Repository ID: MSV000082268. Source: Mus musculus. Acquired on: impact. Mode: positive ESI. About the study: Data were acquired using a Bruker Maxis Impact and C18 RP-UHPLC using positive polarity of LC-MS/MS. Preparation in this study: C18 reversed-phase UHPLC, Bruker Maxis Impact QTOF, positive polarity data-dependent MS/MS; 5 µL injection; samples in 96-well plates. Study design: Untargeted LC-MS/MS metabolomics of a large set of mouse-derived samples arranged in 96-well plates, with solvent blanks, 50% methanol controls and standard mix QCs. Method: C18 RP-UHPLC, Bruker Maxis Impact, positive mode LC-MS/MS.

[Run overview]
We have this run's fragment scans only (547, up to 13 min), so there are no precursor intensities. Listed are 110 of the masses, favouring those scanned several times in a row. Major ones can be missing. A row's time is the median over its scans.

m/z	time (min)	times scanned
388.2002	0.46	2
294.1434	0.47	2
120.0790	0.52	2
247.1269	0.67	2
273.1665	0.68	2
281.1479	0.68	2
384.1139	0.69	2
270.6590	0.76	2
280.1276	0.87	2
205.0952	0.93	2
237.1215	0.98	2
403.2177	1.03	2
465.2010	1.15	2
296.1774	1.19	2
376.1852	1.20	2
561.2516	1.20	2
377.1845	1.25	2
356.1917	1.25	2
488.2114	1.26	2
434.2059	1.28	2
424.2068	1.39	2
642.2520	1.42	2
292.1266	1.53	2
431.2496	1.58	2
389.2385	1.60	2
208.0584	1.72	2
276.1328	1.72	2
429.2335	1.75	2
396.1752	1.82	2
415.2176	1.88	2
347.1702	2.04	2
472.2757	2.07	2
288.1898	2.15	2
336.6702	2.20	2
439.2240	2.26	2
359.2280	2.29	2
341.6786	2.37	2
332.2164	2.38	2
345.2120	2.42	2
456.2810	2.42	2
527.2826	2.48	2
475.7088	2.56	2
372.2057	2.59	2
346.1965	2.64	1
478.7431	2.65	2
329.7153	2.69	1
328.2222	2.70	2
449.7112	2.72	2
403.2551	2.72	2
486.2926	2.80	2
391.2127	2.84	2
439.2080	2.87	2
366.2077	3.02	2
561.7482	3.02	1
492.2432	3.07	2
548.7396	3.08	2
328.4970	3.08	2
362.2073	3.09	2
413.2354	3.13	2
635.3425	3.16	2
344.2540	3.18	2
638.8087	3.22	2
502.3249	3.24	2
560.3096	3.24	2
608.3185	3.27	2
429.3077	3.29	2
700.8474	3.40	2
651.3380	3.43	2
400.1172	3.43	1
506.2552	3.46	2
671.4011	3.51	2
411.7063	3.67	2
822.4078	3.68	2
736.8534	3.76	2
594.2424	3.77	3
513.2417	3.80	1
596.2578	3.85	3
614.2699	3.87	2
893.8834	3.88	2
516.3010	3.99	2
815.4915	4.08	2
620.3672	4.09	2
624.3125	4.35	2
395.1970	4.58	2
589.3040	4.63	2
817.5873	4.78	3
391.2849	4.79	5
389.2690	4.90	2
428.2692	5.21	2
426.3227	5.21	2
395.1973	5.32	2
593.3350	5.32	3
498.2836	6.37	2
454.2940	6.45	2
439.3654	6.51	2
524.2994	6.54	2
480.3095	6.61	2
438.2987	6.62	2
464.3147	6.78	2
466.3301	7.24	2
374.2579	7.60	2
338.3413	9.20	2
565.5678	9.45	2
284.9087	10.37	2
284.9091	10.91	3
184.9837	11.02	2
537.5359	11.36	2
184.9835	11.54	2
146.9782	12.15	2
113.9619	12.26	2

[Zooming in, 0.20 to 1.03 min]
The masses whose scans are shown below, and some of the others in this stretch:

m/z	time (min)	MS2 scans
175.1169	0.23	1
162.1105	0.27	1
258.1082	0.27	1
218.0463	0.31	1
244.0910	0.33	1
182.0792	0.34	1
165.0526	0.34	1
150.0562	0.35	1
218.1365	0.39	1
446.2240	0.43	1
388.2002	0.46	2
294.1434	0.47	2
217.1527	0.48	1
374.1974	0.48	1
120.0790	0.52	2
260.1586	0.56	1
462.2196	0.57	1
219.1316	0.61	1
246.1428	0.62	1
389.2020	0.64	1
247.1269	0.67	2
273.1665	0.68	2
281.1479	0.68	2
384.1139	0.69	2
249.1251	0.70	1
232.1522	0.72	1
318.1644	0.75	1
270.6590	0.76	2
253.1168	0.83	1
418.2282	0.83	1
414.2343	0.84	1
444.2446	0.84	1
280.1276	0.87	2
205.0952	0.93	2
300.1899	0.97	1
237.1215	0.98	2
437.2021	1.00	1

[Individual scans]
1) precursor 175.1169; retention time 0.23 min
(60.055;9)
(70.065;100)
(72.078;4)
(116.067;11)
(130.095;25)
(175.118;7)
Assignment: C6H15N4O2+; most likely C6H14N4O2 as [M+H]+. No structure assigned.
Structure candidates for C6H14N4O2 [M+H]+, most likely first:
0.21 Arginine, NC(N)=NCCCC(N)C(=O)O
0.79 none of these
Assigned peaks:
175.118 C6H15N4O2+ precursor
130.095 C5H12N3O+ loss of CH3NO
70.065 C4H8N+ loss of C2H7N3O2

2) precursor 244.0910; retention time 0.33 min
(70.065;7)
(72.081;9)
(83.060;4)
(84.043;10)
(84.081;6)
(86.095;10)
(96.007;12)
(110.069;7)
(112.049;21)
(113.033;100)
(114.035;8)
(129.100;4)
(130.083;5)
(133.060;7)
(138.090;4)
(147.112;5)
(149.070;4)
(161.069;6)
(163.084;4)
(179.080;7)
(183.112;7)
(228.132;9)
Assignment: Low-mass fragments fit 113.033 C4H5N2O2+, 86.095 C5H12N+, 84.043 C4H6NO+, 72.081 C4H10N+, 70.065 C4H8N+.

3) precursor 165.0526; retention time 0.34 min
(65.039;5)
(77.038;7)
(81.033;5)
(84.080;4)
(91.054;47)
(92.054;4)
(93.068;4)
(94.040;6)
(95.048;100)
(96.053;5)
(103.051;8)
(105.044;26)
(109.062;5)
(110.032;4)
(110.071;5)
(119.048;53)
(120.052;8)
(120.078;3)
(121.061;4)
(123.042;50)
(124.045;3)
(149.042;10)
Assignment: Low-mass fragments fit 91.054 C7H7+, 65.039 C5H5+. Possible markers: 91.054 (benzyl or tropylium).

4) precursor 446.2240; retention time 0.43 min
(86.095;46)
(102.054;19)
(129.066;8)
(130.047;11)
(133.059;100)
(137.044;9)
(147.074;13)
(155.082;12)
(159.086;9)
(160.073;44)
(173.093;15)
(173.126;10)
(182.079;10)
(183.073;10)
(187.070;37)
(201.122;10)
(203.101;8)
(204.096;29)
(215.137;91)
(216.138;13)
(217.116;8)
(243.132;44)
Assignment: Low-mass fragments fit 147.074 C5H11N2O3+, 102.054 C4H8NO2+, 86.095 C5H12N+. Possible markers: 86.095 (leucine or isoleucine immonium).

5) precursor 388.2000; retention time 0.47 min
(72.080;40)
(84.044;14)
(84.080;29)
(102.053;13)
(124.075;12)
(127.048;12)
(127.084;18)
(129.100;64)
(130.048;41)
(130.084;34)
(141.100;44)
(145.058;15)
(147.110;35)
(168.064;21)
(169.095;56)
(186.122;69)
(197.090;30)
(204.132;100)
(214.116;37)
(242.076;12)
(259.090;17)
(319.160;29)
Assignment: Low-mass fragments fit 147.110 C6H15N2O2+, 145.058 C5H9N2O3+, 102.053 C4H8NO2+, 84.080 C5H10N+, 84.044 C4H6NO+, 72.080 C4H10N+. Possible markers: 84.080 (lysine or pipecolate immonium).

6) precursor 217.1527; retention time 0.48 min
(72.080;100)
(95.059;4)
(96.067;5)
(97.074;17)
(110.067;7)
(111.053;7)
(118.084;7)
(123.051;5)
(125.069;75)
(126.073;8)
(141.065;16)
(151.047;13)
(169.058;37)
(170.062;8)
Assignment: Low-mass fragments fit 118.084 C5H12NO2+, 72.080 C4H10N+.

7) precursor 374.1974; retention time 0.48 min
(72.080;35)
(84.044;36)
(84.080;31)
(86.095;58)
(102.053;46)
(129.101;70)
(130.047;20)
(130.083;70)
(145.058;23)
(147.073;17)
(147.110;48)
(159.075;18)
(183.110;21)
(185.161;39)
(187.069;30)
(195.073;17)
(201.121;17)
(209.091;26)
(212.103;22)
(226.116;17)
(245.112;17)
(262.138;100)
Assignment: Low-mass fragments fit 147.110 C6H15N2O2+, 145.058 C5H9N2O3+, 86.095 C5H12N+, 84.080 C5H10N+, 84.044 C4H6NO+, 72.080 C4H10N+. Possible markers: 86.095 (leucine or isoleucine immonium), 84.080 (lysine or pipecolate immonium), 84.044 (glutamate or glutamine fragment).

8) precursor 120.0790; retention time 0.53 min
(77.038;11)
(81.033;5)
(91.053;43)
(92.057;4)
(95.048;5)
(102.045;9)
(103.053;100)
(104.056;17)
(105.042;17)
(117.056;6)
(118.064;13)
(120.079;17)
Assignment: Low-mass fragments fit 118.064 C8H8N+, 77.038 C6H5+.

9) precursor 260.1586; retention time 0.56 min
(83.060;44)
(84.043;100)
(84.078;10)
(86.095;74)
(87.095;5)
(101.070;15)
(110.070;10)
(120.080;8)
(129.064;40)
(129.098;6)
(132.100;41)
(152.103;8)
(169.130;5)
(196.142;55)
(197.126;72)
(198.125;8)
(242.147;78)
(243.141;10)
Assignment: Tentatively Gln-Leu, CC(C)CC(NC(=O)C(N)CCC(N)=O)C(=O)O or a related isomer (C11H21N3O4, [M+H]+).
Assigned peaks:
242.147 C11H20N3O3+ loss of H2O
197.126 C10H17N2O2+ loss of CH5NO2
196.142 C10H18N3O+ loss of CH2O2 + H2O
132.100 C6H14NO2+ loss of C5H8N2O2
129.064 C5H9N2O2+ loss of C6H13NO2
110.070 C5H8N3+ loss of C6H14O4
101.070 C4H9N2O+ loss of C7H13NO3
86.095 C5H12N+ loss of C6H10N2O4
84.043 C4H6NO+ loss of C7H16N2O3
83.060 C4H7N2+ loss of C7H15NO4

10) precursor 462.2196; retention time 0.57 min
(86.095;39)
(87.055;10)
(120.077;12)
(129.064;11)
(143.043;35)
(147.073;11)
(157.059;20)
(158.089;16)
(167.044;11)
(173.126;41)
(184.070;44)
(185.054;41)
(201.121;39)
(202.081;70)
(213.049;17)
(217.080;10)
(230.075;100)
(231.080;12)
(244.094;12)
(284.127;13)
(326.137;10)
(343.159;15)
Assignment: Low-mass fragments fit 143.043 C5H7N2O3+, 87.055 C3H7N2O+, 86.095 C5H12N+.

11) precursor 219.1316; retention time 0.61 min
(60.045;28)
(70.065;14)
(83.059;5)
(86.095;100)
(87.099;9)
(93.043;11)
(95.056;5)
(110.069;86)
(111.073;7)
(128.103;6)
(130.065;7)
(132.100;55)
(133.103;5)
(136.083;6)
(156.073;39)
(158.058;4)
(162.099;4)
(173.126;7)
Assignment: The ion at 110.069 would be the monomer if this is a proton-bound dimer. Low-mass fragments fit 86.095 C5H12N+. Possible markers: 86.095 (leucine or isoleucine immonium).

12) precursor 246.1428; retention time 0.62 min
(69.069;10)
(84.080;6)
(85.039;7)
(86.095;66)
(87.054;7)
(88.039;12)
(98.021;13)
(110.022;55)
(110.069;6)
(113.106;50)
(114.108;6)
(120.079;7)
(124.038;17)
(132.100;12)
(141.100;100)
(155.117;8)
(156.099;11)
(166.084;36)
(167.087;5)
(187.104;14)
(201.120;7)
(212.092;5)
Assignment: The ion is C10H20N3O4+.
Assigned peaks:
166.084 C9H12NO2+
156.099 C8H14NO2+ loss of C2H6N2O2
155.117 C8H15N2O+ loss of C2H5NO3
132.100 C6H14NO2+ loss of C4H6N2O2
124.038 C6H6NO2+
113.106 C6H13N2+ loss of C4H7NO4
110.022 C5H4NO2+
98.021 C4H4NO2+ loss of C6H16N2O2
88.039 C3H6NO2+ loss of C7H14N2O2
87.054 C3H7N2O+ loss of C7H13NO3
86.095 C5H12N+ loss of C5H8N2O4
85.039 C3H5N2O+ loss of C7H15NO3
84.080 C5H10N+ loss of C5H10N2O4
69.069 C5H9+ loss of C5H11N3O4

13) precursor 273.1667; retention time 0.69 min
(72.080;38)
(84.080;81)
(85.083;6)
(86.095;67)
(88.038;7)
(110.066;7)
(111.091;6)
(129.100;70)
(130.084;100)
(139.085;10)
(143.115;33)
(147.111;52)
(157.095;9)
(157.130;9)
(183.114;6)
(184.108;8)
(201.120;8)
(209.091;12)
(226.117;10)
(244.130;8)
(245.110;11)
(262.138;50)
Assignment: Low-mass fragments fit 111.091 C6H11N2+, 86.095 C5H12N+, 84.080 C5H10N+, 72.080 C4H10N+. Possible markers: 86.095 (leucine or isoleucine immonium), 84.080 (lysine or pipecolate immonium).

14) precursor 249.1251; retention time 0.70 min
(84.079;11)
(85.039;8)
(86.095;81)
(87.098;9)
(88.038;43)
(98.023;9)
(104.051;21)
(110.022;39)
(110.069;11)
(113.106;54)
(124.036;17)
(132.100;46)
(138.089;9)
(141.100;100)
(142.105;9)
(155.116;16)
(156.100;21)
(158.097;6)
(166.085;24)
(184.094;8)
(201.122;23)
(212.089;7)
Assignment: Tentative composition C10H21N2O3S+.
Assigned peaks:
201.122 C9H17N2O3+ loss of CH4S
184.094 C9H14NO3+
166.085 C9H12NO2+
158.097 C8H16NS+ loss of C2H5NO3
156.100 C8H14NO2+ loss of C2H7NOS
155.116 C8H15N2O+ loss of C2H6O2S
141.100 C7H13N2O+ loss of C3H8O2S
138.089 C8H12NO+
132.100 C6H14NO2+ loss of C4H7NOS
113.106 C6H13N2+ loss of C4H8O3S
110.022 C5H4NO2+
98.023 C4H4NO2+
88.038 C3H6NO2+ loss of C7H15NOS
86.095 C5H12N+ loss of C5H9NO3S
85.039 C3H5N2O+ loss of C7H16O2S
84.079 C5H10N+ loss of C5H11NO3S

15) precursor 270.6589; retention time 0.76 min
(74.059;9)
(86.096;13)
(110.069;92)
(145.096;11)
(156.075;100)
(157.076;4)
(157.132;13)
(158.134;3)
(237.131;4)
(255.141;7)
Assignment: Unassigned.

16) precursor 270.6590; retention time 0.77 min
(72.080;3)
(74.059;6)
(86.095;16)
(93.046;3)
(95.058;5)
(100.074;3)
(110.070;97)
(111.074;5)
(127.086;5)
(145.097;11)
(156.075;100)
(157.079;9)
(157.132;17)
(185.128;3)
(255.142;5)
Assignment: No annotation.

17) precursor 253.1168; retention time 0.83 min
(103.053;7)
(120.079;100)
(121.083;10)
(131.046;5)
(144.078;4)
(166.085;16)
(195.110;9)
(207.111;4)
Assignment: Tentatively Ser-phe, NC(CO)C(=O)NC(Cc1ccccc1)C(=O)O or a related isomer (C12H16N2O4, [M+H]+).
Assigned peaks:
207.111 C11H15N2O2+ loss of CH2O2
195.110 C10H15N2O2+ loss of C2H2O2
166.085 C9H12NO2+ loss of C3H5NO2
103.053 C8H7+ loss of C4H10N2O4

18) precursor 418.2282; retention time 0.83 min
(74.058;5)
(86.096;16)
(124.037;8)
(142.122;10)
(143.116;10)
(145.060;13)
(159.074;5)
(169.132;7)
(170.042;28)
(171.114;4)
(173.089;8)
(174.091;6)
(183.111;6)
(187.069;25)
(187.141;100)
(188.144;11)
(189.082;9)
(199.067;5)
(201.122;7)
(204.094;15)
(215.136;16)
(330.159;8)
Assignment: C17H32N5O7+; most likely C17H31N5O7 as [M+H]+. No structure assigned. Class: Polypeptides.
Structure candidates for C17H31N5O7 [M+H]+, most likely first:
0.04 CCC(C)C(NC(=O)C(N)C(C)O)C(=O)NC(CC(N)=O)C(=O)NC(C)C(=O)O (in silico)
0.04 CC(C)CC(NC(=O)C(N)C(C)O)C(=O)NC(CC(N)=O)C(=O)NC(C)C(=O)O (in silico)
0.03 CC(C)CC(N)C(=O)NC(C(=O)NC(CC(N)=O)C(=O)NC(C)C(=O)O)C(C)O (in silico)
0.89 none of these
Assigned peaks:
204.094 C7H14N3O4+
201.122 C9H17N2O3+
187.069 C7H11N2O4+
183.111 C9H15N2O2+
174.091 C11H12NO+
169.132 C9H17N2O+
159.074 C6H11N2O3+
145.060 C5H9N2O3+
143.116 C7H15N2O+
142.122 C8H16NO+
124.037 C6H6NO2+
86.096 C5H12N+

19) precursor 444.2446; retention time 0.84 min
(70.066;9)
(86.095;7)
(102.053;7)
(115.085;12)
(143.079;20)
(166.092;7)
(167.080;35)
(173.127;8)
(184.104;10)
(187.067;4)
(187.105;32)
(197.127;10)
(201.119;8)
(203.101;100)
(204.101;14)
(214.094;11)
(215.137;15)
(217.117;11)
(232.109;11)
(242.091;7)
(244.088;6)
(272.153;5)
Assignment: Tentative composition C19H34N5O7+.
Assigned peaks:
272.153 C7H22N5O6+ loss of C12H12O
242.091 C13H12N3O2+
232.109 C17H14N+
217.117 C9H17N2O4+
215.137 C10H19N2O3+
214.094 C12H12N3O+
203.101 C8H15N2O4+
197.127 C10H17N2O2+
173.127 C8H17N2O2+
167.080 C8H11N2O2+
115.085 C5H11N2O+
102.053 C4H8NO2+
86.095 C5H12N+
70.066 C4H8N+

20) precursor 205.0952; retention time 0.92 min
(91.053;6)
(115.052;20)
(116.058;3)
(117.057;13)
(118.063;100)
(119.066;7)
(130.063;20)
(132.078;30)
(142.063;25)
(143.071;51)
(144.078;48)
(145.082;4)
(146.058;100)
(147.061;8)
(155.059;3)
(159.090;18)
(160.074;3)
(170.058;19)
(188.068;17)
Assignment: Likely Tryptophan, NC(Cc1c[nH]c2ccccc12)C(=O)O (C11H12N2O2, [M+H]+).
Structure candidates for C11H12N2O2 [M+H]+, most likely first:
0.72 Tryptophan, NC(Cc1c[nH]c2ccccc12)C(=O)O
0.28 none of these
Assigned peaks:
188.068 C11H10NO2+ loss of NH3
170.058 C11H8NO+ loss of H2O + NH3
159.090 C10H11N2+ tryptophan immonium
146.058 C9H8NO+ loss of C2H5NO
142.063 C10H8N+ loss of CH5NO2
132.078 C9H10N+ from *Cc1c[nH]c2ccccc12
130.063 C9H8N+ indolylmethyl (quinolinium)
118.063 C8H8N+ from *c1c[nH]c2ccccc12
115.052 C9H7+ loss of C2H6N2O2
91.053 C7H7+ loss of C4H6N2O2

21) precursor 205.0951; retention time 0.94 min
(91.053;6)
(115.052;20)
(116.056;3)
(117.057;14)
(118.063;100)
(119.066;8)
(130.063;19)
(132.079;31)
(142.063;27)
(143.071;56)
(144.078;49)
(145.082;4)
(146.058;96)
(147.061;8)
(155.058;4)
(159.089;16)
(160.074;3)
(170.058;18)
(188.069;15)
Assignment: Likely Tryptophan, NC(Cc1c[nH]c2ccccc12)C(=O)O (C11H12N2O2, [M+H]+). Class: Indoles and derivatives.
Structure candidates for C11H12N2O2 [M+H]+, most likely first:
0.72 Tryptophan, NC(Cc1c[nH]c2ccccc12)C(=O)O
0.28 none of these
Assigned peaks:
188.069 C11H10NO2+ loss of NH3
170.058 C11H8NO+ loss of H2O + NH3
159.089 C10H11N2+ tryptophan immonium
146.058 C9H8NO+ loss of C2H5NO
144.078 C10H10N+ loss of CH3NO2
142.063 C10H8N+ loss of CH5NO2
132.079 C9H10N+ from *Cc1c[nH]c2ccccc12
130.063 C9H8N+ indolylmethyl (quinolinium)
118.063 C8H8N+ from *c1c[nH]c2ccccc12
115.052 C9H7+ loss of C2H6N2O2
91.053 C7H7+ loss of C4H6N2O2

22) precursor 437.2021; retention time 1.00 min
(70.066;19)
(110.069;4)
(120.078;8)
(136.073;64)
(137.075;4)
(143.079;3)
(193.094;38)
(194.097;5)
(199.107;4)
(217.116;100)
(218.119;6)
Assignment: C20H29N4O7+; most likely C20H28N4O7 as [M+H]+. No structure assigned.
Structure candidates for C20H28N4O7 [M+H]+, most likely first:
0.08 CC(O)C(NC(=O)C1CCCN1C(=O)C(Cc1ccc(O)cc1)NC(=O)CN)C(=O)O (in silico)
0.05 CC(O)C(NC(=O)C(Cc1ccc(O)cc1)NC(=O)CN)C(=O)N1CCCC1C(=O)O (in silico)
0.87 none of these
Assigned peaks:
217.116 C9H17N2O4+
70.066 C4H8N+

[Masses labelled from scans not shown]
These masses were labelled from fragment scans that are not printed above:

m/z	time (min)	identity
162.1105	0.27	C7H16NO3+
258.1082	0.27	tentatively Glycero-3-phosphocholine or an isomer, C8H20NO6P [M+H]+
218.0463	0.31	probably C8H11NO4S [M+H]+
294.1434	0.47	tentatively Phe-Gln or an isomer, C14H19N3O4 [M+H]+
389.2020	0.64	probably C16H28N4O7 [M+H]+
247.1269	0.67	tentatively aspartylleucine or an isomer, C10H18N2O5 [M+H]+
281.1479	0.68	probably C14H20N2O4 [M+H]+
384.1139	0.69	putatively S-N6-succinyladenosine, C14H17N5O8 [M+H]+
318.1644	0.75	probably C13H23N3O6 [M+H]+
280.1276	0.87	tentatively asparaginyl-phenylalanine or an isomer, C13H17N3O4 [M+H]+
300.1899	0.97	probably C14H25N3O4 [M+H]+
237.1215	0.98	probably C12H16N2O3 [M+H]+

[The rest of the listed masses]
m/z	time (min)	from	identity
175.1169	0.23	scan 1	probably C6H14N4O2 [M+H]+
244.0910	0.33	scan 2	unknown
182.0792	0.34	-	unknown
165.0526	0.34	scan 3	unknown
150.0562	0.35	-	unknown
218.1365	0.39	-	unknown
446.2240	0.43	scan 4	unknown
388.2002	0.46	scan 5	unknown
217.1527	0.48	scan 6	unknown
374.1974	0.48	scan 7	unknown
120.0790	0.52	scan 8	unknown
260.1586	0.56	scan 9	tentatively Gln-Leu or an isomer, C11H21N3O4 [M+H]+
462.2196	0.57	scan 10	unknown
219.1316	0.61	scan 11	unknown
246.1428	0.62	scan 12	C10H20N3O4+
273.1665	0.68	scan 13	unknown
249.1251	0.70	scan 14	tentatively C10H21N2O3S+
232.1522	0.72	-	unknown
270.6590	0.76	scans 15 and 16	unknown
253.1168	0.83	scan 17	tentatively Ser-phe or an isomer, C12H16N2O4 [M+H]+
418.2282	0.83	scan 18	probably C17H31N5O7 [M+H]+
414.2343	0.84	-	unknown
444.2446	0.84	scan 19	tentatively C19H34N5O7+
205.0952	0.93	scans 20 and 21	likely Tryptophan, C11H12N2O2 [M+H]+
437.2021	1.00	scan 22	probably C20H28N4O7 [M+H]+